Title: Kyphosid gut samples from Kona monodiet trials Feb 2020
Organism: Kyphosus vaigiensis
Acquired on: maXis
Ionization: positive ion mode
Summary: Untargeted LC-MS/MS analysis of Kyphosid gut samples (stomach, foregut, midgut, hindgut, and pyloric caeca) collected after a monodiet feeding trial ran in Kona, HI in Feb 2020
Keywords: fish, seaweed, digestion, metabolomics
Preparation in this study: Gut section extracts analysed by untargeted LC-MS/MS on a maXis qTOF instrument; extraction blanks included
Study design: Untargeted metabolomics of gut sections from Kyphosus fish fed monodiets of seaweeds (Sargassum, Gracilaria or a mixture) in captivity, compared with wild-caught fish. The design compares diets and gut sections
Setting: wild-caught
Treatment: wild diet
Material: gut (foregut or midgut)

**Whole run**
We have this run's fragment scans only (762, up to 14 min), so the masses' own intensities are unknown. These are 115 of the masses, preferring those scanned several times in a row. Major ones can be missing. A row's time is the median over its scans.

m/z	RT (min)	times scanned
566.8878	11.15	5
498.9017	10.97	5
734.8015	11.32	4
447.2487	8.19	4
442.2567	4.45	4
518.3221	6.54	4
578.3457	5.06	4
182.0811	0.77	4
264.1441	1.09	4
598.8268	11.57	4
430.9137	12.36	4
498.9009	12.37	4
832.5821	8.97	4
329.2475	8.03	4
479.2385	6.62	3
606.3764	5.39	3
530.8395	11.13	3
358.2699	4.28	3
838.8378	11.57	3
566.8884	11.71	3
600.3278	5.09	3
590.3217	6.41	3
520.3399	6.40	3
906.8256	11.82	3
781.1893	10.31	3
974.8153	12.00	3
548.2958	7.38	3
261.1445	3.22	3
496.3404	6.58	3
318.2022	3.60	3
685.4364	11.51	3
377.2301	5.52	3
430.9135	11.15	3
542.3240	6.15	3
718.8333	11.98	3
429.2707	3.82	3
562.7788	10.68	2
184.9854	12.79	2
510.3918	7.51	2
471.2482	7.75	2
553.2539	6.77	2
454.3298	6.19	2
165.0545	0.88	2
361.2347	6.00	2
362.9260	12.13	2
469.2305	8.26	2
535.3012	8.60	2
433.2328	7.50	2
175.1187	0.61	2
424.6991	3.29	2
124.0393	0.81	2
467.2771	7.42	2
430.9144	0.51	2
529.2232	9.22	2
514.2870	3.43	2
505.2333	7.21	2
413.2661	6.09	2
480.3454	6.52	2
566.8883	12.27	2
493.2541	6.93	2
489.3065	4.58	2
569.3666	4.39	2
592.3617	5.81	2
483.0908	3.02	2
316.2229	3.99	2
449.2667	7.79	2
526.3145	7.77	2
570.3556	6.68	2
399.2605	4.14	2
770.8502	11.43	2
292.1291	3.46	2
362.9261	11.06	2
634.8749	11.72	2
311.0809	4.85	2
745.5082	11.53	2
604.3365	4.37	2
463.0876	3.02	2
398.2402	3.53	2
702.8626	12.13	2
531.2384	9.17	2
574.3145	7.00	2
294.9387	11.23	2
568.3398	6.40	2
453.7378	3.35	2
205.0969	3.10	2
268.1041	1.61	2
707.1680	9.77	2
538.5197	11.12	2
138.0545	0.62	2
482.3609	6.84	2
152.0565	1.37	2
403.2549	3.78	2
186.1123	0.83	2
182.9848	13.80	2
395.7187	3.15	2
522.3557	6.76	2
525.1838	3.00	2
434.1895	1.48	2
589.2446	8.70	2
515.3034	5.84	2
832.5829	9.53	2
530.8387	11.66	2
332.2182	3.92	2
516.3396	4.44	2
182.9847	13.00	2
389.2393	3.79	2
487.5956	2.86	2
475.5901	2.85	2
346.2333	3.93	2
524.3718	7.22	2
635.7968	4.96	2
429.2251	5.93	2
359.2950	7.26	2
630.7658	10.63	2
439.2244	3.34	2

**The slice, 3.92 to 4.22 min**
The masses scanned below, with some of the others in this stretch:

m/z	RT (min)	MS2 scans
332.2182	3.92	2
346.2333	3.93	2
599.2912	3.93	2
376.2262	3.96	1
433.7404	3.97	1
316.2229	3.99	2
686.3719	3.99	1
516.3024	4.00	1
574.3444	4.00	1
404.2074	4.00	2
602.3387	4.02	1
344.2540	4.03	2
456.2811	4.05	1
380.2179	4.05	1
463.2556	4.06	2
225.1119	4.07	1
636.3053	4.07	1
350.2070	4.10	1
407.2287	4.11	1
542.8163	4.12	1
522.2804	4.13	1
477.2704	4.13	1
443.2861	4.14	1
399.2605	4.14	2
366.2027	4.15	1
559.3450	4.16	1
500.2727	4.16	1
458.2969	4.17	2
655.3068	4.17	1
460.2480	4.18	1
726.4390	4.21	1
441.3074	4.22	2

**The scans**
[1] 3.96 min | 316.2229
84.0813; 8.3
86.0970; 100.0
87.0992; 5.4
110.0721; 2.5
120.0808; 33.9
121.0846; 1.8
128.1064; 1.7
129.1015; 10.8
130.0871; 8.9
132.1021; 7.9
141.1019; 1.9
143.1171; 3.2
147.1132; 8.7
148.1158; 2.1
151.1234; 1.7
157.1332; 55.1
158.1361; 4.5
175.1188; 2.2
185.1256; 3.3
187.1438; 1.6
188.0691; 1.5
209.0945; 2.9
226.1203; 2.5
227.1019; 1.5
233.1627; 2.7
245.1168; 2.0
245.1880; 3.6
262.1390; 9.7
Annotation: Ion C15H30N3O4+, likely [M+H]+ of C15H29N3O4; structure open. Confidence 0.94.
Peak assignments: 84.0813 C5H10N+; 86.0970 C5H12N+; 120.0808 C8H10N+; 129.1015 C6H13N2O+; 130.0871 C6H12NO2+; 132.1021 C6H14NO2+; 147.1132 C6H15N2O2+; 157.1332 C8H17N2O+
Ranked candidates for C15H29N3O4 [M+H]+: Ala-Ile-Ile, CCC(C)C(NC(=O)C(NC(=O)C(C)N)C(C)CC)C(=O)O (8%); Ala-Ile-Leu, CCC(C)C(NC(=O)C(C)N)C(=O)NC(CC(C)C)C(=O)O (6%); Ala-Leu-Ile, CCC(C)C(NC(=O)C(CC(C)C)NC(=O)C(C)N)C(=O)O (5%); Ala-Leu-Leu, CC(C)CC(NC(=O)C(CC(C)C)NC(=O)C(C)N)C(=O)O (3%); not listed (78%)

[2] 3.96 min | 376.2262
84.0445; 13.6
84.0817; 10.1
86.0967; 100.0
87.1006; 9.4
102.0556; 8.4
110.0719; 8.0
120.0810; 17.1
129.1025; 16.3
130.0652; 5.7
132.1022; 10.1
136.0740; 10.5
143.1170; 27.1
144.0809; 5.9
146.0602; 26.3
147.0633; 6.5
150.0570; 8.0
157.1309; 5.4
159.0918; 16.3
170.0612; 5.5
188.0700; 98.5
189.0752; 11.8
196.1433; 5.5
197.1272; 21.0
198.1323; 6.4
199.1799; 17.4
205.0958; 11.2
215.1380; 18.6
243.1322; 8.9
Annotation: [M+H]+ of C17H33N3O4S; a weak lead is Met-Leu-Leu, CSCCC(N)C(=O)NC(CC(C)C)C(=O)NC(CC(C)C)C(=O)O or something close to it. A better scan would help confirm this. Confidence 0.52.
Peak assignments: 84.0445 C4H6NO+; 84.0817 C5H10N+; 86.0967 C5H12N+; 102.0556 C4H8NO2+; 110.0719 C5H8N3+; 120.0810 C8H10N+; 129.1025 C6H13N2O+; 130.0652 C9H8N+; 132.1022 C6H14NO2+; 143.1170 C7H15N2O+; 144.0809 C10H10N+; 146.0602 C9H8NO+; 159.0918 C10H11N2+; 188.0700 C11H10NO2+; 199.1799 C11H23N2O+

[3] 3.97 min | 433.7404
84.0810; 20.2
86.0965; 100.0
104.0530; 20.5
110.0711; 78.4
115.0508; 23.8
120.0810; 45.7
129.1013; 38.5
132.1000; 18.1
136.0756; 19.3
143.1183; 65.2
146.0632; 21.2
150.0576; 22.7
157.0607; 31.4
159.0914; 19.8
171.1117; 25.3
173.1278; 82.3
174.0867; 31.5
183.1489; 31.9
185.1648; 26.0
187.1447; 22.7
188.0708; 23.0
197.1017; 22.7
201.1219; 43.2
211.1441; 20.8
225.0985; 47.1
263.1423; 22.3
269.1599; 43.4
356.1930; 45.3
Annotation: Small ions: 159.0914 C10H11N2+, 157.0607 C6H9N2O3+, 143.1183 C7H15N2O+, 136.0756 C8H10NO+, 120.0810 C8H10N+, 115.0508 C4H7N2O2+, 110.0711 C5H8N3+, 86.0965 C5H12N+, 84.0810 C5H10N+. Often a marker: 159.0914 (tryptophan immonium), 136.0756 (tyrosine immonium), 120.0810 (phenylalanine immonium); isomers are possible.

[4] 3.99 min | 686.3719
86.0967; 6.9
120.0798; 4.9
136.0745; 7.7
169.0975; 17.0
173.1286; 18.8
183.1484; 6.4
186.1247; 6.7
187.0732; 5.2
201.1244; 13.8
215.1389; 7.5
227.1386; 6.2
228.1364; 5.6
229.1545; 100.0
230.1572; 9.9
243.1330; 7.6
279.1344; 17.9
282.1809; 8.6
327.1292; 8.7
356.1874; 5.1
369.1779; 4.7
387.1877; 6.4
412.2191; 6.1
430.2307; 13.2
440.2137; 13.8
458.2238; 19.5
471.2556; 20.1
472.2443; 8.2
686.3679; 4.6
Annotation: Small ions: 173.1286 C8H17N2O2+, 169.0975 C8H13N2O2+, 86.0967 C5H12N+.

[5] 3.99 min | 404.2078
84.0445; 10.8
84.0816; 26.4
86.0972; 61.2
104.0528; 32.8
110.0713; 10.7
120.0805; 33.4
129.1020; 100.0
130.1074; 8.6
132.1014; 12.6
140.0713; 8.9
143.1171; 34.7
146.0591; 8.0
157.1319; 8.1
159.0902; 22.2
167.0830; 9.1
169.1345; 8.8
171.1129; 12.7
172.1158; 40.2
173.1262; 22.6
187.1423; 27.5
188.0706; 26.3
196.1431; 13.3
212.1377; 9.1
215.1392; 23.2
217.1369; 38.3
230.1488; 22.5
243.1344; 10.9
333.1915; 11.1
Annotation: Small ions: 171.1129 C8H15N2O2+, 140.0713 C7H10NO2+, 129.1020 C6H13N2O+, 120.0805 C8H10N+, 110.0713 C5H8N3+, 84.0445 C4H6NO+. Often a marker: 120.0805 (phenylalanine immonium); isomers are possible.

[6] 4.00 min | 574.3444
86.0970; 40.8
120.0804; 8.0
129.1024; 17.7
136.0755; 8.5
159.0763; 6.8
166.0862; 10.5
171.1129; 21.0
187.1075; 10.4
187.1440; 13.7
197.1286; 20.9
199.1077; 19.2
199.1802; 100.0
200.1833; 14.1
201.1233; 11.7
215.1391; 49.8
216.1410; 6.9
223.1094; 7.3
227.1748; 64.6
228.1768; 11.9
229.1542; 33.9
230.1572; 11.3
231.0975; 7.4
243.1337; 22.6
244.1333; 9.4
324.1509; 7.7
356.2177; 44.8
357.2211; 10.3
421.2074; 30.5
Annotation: Ion C26H48N5O9+, likely [M+H]+ of C26H47N5O9; structure open. Confidence 0.96.
Peak assignments: 86.0970 C5H12N+; 120.0804 C8H10N+; 129.1024 C6H13N2O+; 136.0755 C8H10NO+; 159.0763 C6H11N2O3+; 166.0862 C9H12NO2+; 171.1129 C8H15N2O2+; 187.1075 C8H15N2O3+; 187.1440 C9H19N2O2+; 197.1286 C10H17N2O2+; 199.1077 C9H15N2O3+; 199.1802 C11H23N2O+; 201.1233 C9H17N2O3+; 215.1391 C10H19N2O3+; 227.1748 C12H23N2O2+; 229.1542 C11H21N2O3+; 231.0975 C9H15N2O5+; 243.1337 C11H19N2O4+; 244.1333 C15H18NO2+; 324.1509 C10H22N5O7+; 356.2177 C17H30N3O5+

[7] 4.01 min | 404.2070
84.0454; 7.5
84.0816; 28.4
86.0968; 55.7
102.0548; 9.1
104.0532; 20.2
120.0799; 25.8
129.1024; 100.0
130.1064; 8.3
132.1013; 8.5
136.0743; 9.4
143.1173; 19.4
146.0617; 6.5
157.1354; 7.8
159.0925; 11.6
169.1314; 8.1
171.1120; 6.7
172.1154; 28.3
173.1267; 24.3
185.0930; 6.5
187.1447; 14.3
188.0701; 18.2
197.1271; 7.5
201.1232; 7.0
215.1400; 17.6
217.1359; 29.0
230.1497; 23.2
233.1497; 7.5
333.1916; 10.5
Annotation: Small ions: 129.1024 C6H13N2O+, 102.0548 C4H8NO2+, 86.0968 C5H12N+. Often a marker: 86.0968 (leucine or isoleucine immonium); isomers are possible.

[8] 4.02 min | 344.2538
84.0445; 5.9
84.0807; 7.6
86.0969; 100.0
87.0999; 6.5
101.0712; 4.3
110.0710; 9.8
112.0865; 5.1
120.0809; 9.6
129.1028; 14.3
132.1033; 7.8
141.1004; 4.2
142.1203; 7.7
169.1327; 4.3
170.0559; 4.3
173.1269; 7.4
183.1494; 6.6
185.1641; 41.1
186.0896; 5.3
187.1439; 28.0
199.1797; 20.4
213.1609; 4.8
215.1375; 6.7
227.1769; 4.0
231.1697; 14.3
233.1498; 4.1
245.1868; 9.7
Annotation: Ion C17H34N3O4+, likely [M+H]+ of C17H33N3O4; structure open. Confidence 0.92.
Peak assignments: 84.0445 C4H6NO+; 84.0807 C5H10N+; 86.0969 C5H12N+; 101.0712 C4H9N2O+; 110.0710 C5H8N3+; 112.0865 C5H10N3+; 120.0809 C8H10N+; 129.1028 C6H13N2O+; 169.1327 C9H17N2O+; 170.0559 C6H8N3O3+; 183.1494 C10H19N2O+; 185.1641 C10H21N2O+; 187.1439 C9H19N2O2+; 199.1797 C11H23N2O+; 231.1697 C11H23N2O3+; 233.1498 C10H21N2O4+; 245.1868 C12H25N2O3+ loss of C5H9NO

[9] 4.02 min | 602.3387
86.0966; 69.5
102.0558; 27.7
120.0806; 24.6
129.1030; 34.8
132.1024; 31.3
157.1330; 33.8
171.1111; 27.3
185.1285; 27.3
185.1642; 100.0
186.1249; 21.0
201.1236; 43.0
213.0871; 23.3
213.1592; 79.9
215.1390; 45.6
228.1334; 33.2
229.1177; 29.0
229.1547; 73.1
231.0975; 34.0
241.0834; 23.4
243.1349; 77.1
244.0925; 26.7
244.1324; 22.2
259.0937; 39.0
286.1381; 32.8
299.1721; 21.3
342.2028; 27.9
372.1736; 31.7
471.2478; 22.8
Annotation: Ion C27H48N5O10+, likely [M+H]+ of C27H47N5O10; structure open. Confidence 0.96.
Peak assignments: 86.0966 C5H12N+; 102.0558 C4H8NO2+; 120.0806 C8H10N+; 129.1030 C6H13N2O+; 132.1024 C6H14NO2+; 157.1330 C8H17N2O+; 185.1285 C9H17N2O2+; 185.1642 C10H21N2O+; 201.1236 C9H17N2O3+; 213.0871 C9H13N2O4+; 213.1592 C11H21N2O2+; 215.1390 C10H19N2O3+; 228.1334 C10H18N3O3+; 229.1177 C10H17N2O4+; 229.1547 C11H21N2O3+; 231.0975 C9H15N2O5+; 243.1349 C11H19N2O4+; 244.0925 C9H14N3O5+; 299.1721 C13H23N4O4+; 342.2028 C16H28N3O5+; 372.1736 C11H26N5O9+

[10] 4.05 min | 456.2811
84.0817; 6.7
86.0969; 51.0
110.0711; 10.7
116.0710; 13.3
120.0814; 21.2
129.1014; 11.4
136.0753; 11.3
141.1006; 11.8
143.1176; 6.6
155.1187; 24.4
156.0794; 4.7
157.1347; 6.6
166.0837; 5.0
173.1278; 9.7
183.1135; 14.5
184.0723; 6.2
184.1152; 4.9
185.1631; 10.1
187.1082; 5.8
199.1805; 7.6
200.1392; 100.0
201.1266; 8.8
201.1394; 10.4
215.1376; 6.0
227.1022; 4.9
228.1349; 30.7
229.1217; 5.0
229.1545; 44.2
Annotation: Ion C21H38N5O6+, likely [M+H]+ of C21H37N5O6; structure open. Confidence 0.94.
Peak assignments: 84.0817 C5H10N+; 86.0969 C5H12N+; 110.0711 C5H8N3+; 116.0710 C5H10NO2+; 120.0814 C8H10N+; 129.1014 C6H13N2O+; 136.0753 C8H10NO+; 143.1176 C7H15N2O+; 155.1187 C8H15N2O+; 173.1278 C8H17N2O2+; 183.1135 C9H15N2O2+; 187.1082 C8H15N2O3+; 199.1805 C11H23N2O+; 200.1392 C9H18N3O2+; 201.1266 C14H17O+; 201.1394 C13H17N2+; 227.1022 C10H15N2O4+; 228.1349 C10H18N3O3+; 229.1217 C15H17O2+; 229.1545 C11H21N2O3+
Ranked candidates for C21H37N5O6 [M+H]+: CC(C)CC(NC(=O)C(N)CC(N)=O)C(=O)NC(CC(C)C)C(=O)N1CCCC1C(=O)O (in silico) (5%); CCC(C)C(NC(=O)C(N)CC(N)=O)C(=O)NC(CC(C)C)C(=O)N1CCCC1C(=O)O (in silico) (4%); CCC(C)C(NC(=O)C(CC(C)C)NC(=O)C(N)CC(N)=O)C(=O)N1CCCC1C(=O)O (in silico) (3%); not listed (88%)

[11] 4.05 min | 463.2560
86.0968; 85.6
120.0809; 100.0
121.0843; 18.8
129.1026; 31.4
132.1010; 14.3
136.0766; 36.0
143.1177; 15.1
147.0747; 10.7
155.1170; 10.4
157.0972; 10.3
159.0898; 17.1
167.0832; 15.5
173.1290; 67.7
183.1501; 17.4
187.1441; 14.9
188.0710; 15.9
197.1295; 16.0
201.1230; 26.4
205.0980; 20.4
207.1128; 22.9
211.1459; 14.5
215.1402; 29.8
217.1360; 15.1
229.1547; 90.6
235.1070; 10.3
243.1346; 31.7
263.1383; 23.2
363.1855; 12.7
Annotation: Ion C23H35N4O6+, likely [M+H]+ of C23H34N4O6; structure open. Confidence 0.76.
Peak assignments: 86.0968 C5H12N+; 120.0809 C8H10N+; 129.1026 C6H13N2O+; 136.0766 C8H10NO+; 143.1177 C7H15N2O+; 155.1170 C8H15N2O+; 157.0972 C7H13N2O2+; 173.1290 C8H17N2O2+; 183.1501 C10H19N2O+; 187.1441 C9H19N2O2+; 188.0710 C11H10NO2+; 197.1295 C10H17N2O2+; 201.1230 C9H17N2O3+; 205.0980 C11H13N2O2+; 207.1128 C11H15N2O2+; 229.1547 C11H21N2O3+; 235.1070 C12H15N2O3+; 243.1346 C11H19N2O4+; 263.1383 C14H19N2O3+
Ranked candidates for C23H34N4O6 [M+H]+: CCC(C)C(NC(=O)C(N)CO)C(=O)N1CCCC1C(=O)NC(Cc1ccccc1)C(=O)O (in silico) (6%); CC(C)CC(NC(=O)C(N)CO)C(=O)N1CCCC1C(=O)NC(Cc1ccccc1)C(=O)O (in silico) (5%); not listed (89%)

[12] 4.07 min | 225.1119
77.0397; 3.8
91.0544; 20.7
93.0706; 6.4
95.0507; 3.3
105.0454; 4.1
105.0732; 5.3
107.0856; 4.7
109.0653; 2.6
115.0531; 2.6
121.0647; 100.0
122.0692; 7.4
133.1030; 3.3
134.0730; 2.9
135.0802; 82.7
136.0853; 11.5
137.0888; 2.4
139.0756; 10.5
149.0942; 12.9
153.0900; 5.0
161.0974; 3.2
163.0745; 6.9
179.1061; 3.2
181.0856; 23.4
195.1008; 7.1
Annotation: Ion C12H17O4+, likely [M+H]+ of C12H16O4; structure open. Confidence 0.87.
Peak assignments: 91.0544 C7H7+; 93.0706 C7H9+; 107.0856 C8H11+; 121.0647 C8H9O+; 135.0802 C9H11O+ loss of C3H6O3; 139.0756 C8H11O2+ loss of C4H6O2; 163.0745 C10H11O2+ loss of C2H6O2; 181.0856 C10H13O3+ loss of C2H4O; 195.1008 C11H15O3+ loss of CH2O

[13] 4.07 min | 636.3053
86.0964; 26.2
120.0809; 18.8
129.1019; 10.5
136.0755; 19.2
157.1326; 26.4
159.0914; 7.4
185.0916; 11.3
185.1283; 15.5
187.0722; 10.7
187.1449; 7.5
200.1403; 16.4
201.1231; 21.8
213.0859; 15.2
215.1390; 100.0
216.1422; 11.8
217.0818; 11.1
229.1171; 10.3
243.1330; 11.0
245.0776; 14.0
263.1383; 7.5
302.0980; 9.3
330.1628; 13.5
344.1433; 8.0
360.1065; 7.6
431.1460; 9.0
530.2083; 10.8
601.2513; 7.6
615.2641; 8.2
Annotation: Small ions: 159.0914 C10H11N2+, 136.0755 C8H10NO+, 129.1019 C6H13N2O+, 120.0809 C8H10N+, 86.0964 C5H12N+. Often a marker: 136.0755 (tyrosine immonium), 120.0809 (phenylalanine immonium), 86.0964 (leucine or isoleucine immonium); isomers are possible.

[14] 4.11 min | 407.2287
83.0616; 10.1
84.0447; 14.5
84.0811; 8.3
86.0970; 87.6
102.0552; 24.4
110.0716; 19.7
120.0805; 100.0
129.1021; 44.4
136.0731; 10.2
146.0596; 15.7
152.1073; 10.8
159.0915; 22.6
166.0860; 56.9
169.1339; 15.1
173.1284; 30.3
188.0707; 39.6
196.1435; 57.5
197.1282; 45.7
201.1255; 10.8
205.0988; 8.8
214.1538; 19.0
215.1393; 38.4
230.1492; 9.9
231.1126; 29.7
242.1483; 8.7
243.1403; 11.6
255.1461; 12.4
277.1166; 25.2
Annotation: [M+H]+ of C20H30N4O5; a weak lead is Gln-Leu-Phe, CC(C)CC(NC(=O)C(N)CCC(N)=O)C(=O)NC(Cc1ccccc1)C(=O)O or something close to it. Confidence 0.52. Likely class: Polypeptides.
Peak assignments: 84.0447 C4H6NO+; 84.0811 C5H10N+; 86.0970 C5H12N+; 102.0552 C4H8NO2+; 110.0716 C5H8N3+; 120.0805 C8H10N+; 129.1021 C6H13N2O+; 146.0596 C9H8NO+; 152.1073 C9H14NO+; 159.0915 C10H11N2+; 166.0860 C9H12NO2+; 169.1339 C9H17N2O+; 173.1284 C8H17N2O2+; 188.0707 C11H10NO2+; 197.1282 C10H17N2O2+; 201.1255 C12H15N3+•; 215.1393 C10H19N2O3+; 230.1492 C10H20N3O3+; 231.1126 C13H15N2O2+; 255.1461 C11H19N4O3+
Ranked candidates for C20H30N4O5 [M+H]+: Gln-Leu-Phe, CC(C)CC(NC(=O)C(N)CCC(N)=O)C(=O)NC(Cc1ccccc1)C(=O)O (23%); Gln-Ile-Phe, CCC(C)C(NC(=O)C(N)CCC(N)=O)C(=O)NC(Cc1ccccc1)C(=O)O (11%); not listed (66%)

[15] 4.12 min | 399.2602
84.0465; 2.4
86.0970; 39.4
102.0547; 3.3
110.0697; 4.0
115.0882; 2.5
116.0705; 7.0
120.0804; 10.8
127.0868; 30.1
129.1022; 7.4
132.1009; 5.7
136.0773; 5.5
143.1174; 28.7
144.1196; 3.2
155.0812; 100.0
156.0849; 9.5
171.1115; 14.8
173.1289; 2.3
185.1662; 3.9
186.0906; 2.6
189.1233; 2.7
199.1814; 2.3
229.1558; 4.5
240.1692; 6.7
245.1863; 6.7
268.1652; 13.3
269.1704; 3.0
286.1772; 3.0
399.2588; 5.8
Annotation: Ion C19H35N4O5+, likely [M+H]+ of C19H34N4O5; structure open. Confidence 0.98.
Peak assignments: 86.0970 C5H12N+; 116.0705 C5H10NO2+; 120.0804 C8H10N+; 127.0868 C6H11N2O+; 129.1022 C6H13N2O+; 143.1174 C7H15N2O+; 155.0812 C7H11N2O2+; 245.1863 C12H25N2O3+; 268.1652 C13H22N3O3+; 399.2588 precursor

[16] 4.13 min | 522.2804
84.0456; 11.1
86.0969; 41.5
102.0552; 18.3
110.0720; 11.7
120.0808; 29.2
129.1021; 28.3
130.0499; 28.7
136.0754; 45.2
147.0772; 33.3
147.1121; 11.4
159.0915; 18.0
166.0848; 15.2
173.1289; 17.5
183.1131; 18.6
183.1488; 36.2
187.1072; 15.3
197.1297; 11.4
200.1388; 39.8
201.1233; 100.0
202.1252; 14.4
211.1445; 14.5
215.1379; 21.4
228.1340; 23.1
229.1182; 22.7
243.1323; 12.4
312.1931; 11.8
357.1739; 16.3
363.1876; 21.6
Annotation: Formula candidates: C26H40N3O8+ 0.17. Small ions: 173.1289 C8H17N2O2+, 159.0915 C10H11N2+, 136.0754 C8H10NO+, 130.0499 C5H8NO3+, 129.1021 C6H13N2O+, 120.0808 C8H10N+, 102.0552 C4H8NO2+, 86.0969 C5H12N+. Often a marker: 159.0915 (tryptophan immonium), 136.0754 (tyrosine immonium), 120.0808 (phenylalanine immonium); isomers are possible.

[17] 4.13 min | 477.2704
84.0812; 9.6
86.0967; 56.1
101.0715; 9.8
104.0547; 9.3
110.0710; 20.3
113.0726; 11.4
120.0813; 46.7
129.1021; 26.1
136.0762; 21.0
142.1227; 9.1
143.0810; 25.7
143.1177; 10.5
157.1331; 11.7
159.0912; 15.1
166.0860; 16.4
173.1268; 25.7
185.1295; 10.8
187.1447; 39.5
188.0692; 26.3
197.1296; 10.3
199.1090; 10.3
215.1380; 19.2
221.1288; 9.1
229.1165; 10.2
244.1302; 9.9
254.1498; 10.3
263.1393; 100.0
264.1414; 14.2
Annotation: Tentative composition C24H37N4O6+. Confidence 0.59.
Peak assignments: 84.0812 C5H10N+; 86.0967 C5H12N+; 101.0715 C4H9N2O+; 110.0710 C5H8N3+; 120.0813 C8H10N+; 129.1021 C6H13N2O+; 136.0762 C8H10NO+; 142.1227 C8H16NO+; 143.0810 C6H11N2O2+; 143.1177 C7H15N2O+; 157.1331 C8H17N2O+; 159.0912 C10H11N2+; 166.0860 C9H12NO2+; 185.1295 C9H17N2O2+; 187.1447 C9H19N2O2+; 188.0692 C9H8N4O+•; 221.1288 C12H17N2O2+; 244.1302 C10H18N3O4+; 254.1498 C12H20N3O3+; 263.1393 C14H19N2O3+

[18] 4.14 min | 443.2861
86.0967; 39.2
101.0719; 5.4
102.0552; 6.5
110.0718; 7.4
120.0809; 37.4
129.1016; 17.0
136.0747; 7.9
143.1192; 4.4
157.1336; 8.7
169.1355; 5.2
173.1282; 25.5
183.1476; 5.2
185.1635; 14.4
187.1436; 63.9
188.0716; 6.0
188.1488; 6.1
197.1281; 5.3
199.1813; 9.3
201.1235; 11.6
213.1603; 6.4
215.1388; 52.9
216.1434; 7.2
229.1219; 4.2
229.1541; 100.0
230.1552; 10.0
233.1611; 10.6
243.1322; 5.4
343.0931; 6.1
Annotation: Ion C21H39N4O6+, likely [M+H]+ of C21H38N4O6; structure open. Confidence 0.95.
Peak assignments: 86.0967 C5H12N+; 101.0719 C4H9N2O+; 102.0552 C4H8NO2+; 110.0718 C5H8N3+; 120.0809 C8H10N+; 129.1016 C6H13N2O+; 157.1336 C8H17N2O+; 173.1282 C8H17N2O2+; 187.1436 C9H19N2O2+; 188.0716 C11H10NO2+; 197.1281 C10H17N2O2+; 199.1813 C11H23N2O+; 201.1235 C9H17N2O3+; 213.1603 C11H21N2O2+; 215.1388 C10H19N2O3+; 229.1219 C15H17O2+; 229.1541 C11H21N2O3+; 233.1611 C9H21N4O3+

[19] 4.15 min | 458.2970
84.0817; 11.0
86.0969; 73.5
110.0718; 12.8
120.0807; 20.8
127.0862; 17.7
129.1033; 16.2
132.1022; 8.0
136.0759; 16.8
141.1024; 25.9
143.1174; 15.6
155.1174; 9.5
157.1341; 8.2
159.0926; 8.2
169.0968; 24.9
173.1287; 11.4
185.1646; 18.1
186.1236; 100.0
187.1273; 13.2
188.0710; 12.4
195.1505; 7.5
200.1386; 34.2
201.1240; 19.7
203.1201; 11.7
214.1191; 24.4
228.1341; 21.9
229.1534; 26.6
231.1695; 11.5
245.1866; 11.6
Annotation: Tentative composition C21H40N5O6+. The call may need more than this one scan. Confidence 0.53.
Peak assignments: 84.0817 C5H10N+; 86.0969 C5H12N+; 110.0718 C5H8N3+; 120.0807 C8H10N+; 127.0862 C6H11N2O+; 129.1033 C6H13N2O+; 132.1022 C6H14NO2+; 136.0759 C8H10NO+; 141.1024 C7H13N2O+; 143.1174 C7H15N2O+; 155.1174 C8H15N2O+; 157.1341 C8H17N2O+; 159.0926 C10H11N2+; 169.0968 C8H13N2O2+; 173.1287 C8H17N2O2+; 185.1646 C10H21N2O+; 186.1236 C8H16N3O2+; 188.0710 C11H10NO2+; 200.1386 C9H18N3O2+; 201.1240 C9H17N2O3+; 214.1191 C9H16N3O3+; 228.1341 C10H18N3O3+; 231.1695 C11H23N2O3+; 245.1866 C12H25N2O3+

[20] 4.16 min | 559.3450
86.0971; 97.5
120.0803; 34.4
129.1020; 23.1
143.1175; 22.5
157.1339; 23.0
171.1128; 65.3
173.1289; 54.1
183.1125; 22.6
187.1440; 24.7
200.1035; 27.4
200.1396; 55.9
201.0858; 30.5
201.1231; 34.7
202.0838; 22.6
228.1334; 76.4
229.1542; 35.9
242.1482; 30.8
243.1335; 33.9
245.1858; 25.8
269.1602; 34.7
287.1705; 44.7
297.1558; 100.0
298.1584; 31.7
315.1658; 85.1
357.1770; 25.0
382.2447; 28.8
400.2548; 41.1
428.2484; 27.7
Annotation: Ion C25H47N6O8+, likely [M+H]+ of C25H46N6O8; structure open. Confidence 0.93.
Peak assignments: 86.0971 C5H12N+; 120.0803 C8H10N+; 129.1020 C6H13N2O+; 143.1175 C7H15N2O+; 157.1339 C8H17N2O+; 171.1128 C8H15N2O2+; 173.1289 C8H17N2O2+; 183.1125 C9H15N2O2+; 187.1440 C9H19N2O2+; 200.1035 C8H14N3O3+; 200.1396 C9H18N3O2+; 201.0858 C6H11N5O3+•; 201.1231 C9H17N2O3+; 229.1542 C11H21N2O3+; 242.1482 C9H18N6O2+•; 243.1335 C11H19N2O4+; 245.1858 C12H25N2O3+; 287.1705 C12H23N4O4+; 297.1558 C13H21N4O4+; 315.1658 C13H23N4O5+; 357.1770 C15H25N4O6+; 400.2548 C18H34N5O5+

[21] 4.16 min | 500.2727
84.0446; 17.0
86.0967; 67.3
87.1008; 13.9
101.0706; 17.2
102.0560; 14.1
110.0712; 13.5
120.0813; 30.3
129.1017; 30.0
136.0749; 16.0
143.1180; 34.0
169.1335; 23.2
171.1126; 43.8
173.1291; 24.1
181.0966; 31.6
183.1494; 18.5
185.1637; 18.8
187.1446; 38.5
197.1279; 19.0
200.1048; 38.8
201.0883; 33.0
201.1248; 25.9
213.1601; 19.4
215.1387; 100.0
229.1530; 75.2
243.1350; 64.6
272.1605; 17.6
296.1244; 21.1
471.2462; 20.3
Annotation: Formula candidates: C25H39N3NaO6+ 0.10. Small ions: 173.1291 C8H17N2O2+, 171.1126 C8H15N2O2+, 169.1335 C9H17N2O+, 143.1180 C7H15N2O+, 120.0813 C8H10N+, 110.0712 C5H8N3+, 101.0706 C4H9N2O+, 86.0967 C5H12N+, 84.0446 C4H6NO+. Often a marker: 120.0813 (phenylalanine immonium), 86.0967 (leucine or isoleucine immonium), 84.0446 (glutamate or glutamine fragment); isomers are possible.

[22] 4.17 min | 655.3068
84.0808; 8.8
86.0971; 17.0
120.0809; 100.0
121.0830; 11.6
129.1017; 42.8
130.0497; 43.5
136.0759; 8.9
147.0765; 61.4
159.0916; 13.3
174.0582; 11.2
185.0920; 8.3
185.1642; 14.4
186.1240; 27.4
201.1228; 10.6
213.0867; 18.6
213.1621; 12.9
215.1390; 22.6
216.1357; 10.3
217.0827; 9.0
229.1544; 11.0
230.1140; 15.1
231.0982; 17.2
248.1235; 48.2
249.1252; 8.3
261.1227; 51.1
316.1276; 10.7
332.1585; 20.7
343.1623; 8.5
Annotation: Small ions: 159.0916 C10H11N2+, 147.0765 C5H11N2O3+, 136.0759 C8H10NO+, 130.0497 C5H8NO3+, 120.0809 C8H10N+, 86.0971 C5H12N+, 84.0808 C5H10N+. Often a marker: 120.0809 (phenylalanine immonium), 86.0971 (leucine or isoleucine immonium); isomers are possible.

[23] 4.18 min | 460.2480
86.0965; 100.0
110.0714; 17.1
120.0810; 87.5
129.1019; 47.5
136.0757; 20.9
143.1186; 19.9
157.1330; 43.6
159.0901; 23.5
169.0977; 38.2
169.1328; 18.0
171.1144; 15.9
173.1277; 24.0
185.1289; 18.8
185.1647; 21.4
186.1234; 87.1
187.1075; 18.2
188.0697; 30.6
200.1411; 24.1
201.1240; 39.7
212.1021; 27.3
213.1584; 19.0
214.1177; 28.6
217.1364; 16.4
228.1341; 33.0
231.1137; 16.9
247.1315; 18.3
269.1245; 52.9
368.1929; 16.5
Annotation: Small ions: 169.0977 C8H13N2O2+, 143.1186 C7H15N2O+, 136.0757 C8H10NO+, 120.0810 C8H10N+, 110.0714 C5H8N3+, 86.0965 C5H12N+. Often a marker: 136.0757 (tyrosine immonium), 120.0810 (phenylalanine immonium), 110.0714 (histidine immonium); isomers are possible.

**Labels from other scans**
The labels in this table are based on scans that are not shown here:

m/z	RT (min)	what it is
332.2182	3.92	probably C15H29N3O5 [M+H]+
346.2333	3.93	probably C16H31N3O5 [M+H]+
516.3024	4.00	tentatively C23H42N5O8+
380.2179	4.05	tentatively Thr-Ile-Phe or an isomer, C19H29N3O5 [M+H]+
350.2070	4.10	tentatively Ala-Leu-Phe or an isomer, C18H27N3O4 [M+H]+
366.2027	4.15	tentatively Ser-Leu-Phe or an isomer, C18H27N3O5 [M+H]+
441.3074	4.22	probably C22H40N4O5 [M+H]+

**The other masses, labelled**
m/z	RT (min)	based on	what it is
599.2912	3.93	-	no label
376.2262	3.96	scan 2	tentatively Met-Leu-Leu or an isomer, C17H33N3O4S [M+H]+
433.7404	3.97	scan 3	no label
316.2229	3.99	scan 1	probably C15H29N3O4 [M+H]+
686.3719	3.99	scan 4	no label
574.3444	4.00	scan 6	probably C26H47N5O9 [M+H]+
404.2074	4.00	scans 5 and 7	no label
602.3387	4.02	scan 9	probably C27H47N5O10 [M+H]+
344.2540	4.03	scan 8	probably C17H33N3O4 [M+H]+
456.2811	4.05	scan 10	probably C21H37N5O6 [M+H]+
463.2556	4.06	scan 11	probably C23H34N4O6 [M+H]+
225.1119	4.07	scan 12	probably C12H16O4 [M+H]+
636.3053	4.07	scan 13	no label
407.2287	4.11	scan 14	tentatively Gln-Leu-Phe or an isomer, C20H30N4O5 [M+H]+
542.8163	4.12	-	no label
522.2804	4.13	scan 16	no label
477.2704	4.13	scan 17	tentatively C24H37N4O6+
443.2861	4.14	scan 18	probably C21H38N4O6 [M+H]+
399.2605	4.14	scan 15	probably C19H34N4O5 [M+H]+
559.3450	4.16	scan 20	probably C25H46N6O8 [M+H]+
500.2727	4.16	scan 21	no label
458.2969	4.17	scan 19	tentatively C21H40N5O6+
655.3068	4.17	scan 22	no label
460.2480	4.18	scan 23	no label
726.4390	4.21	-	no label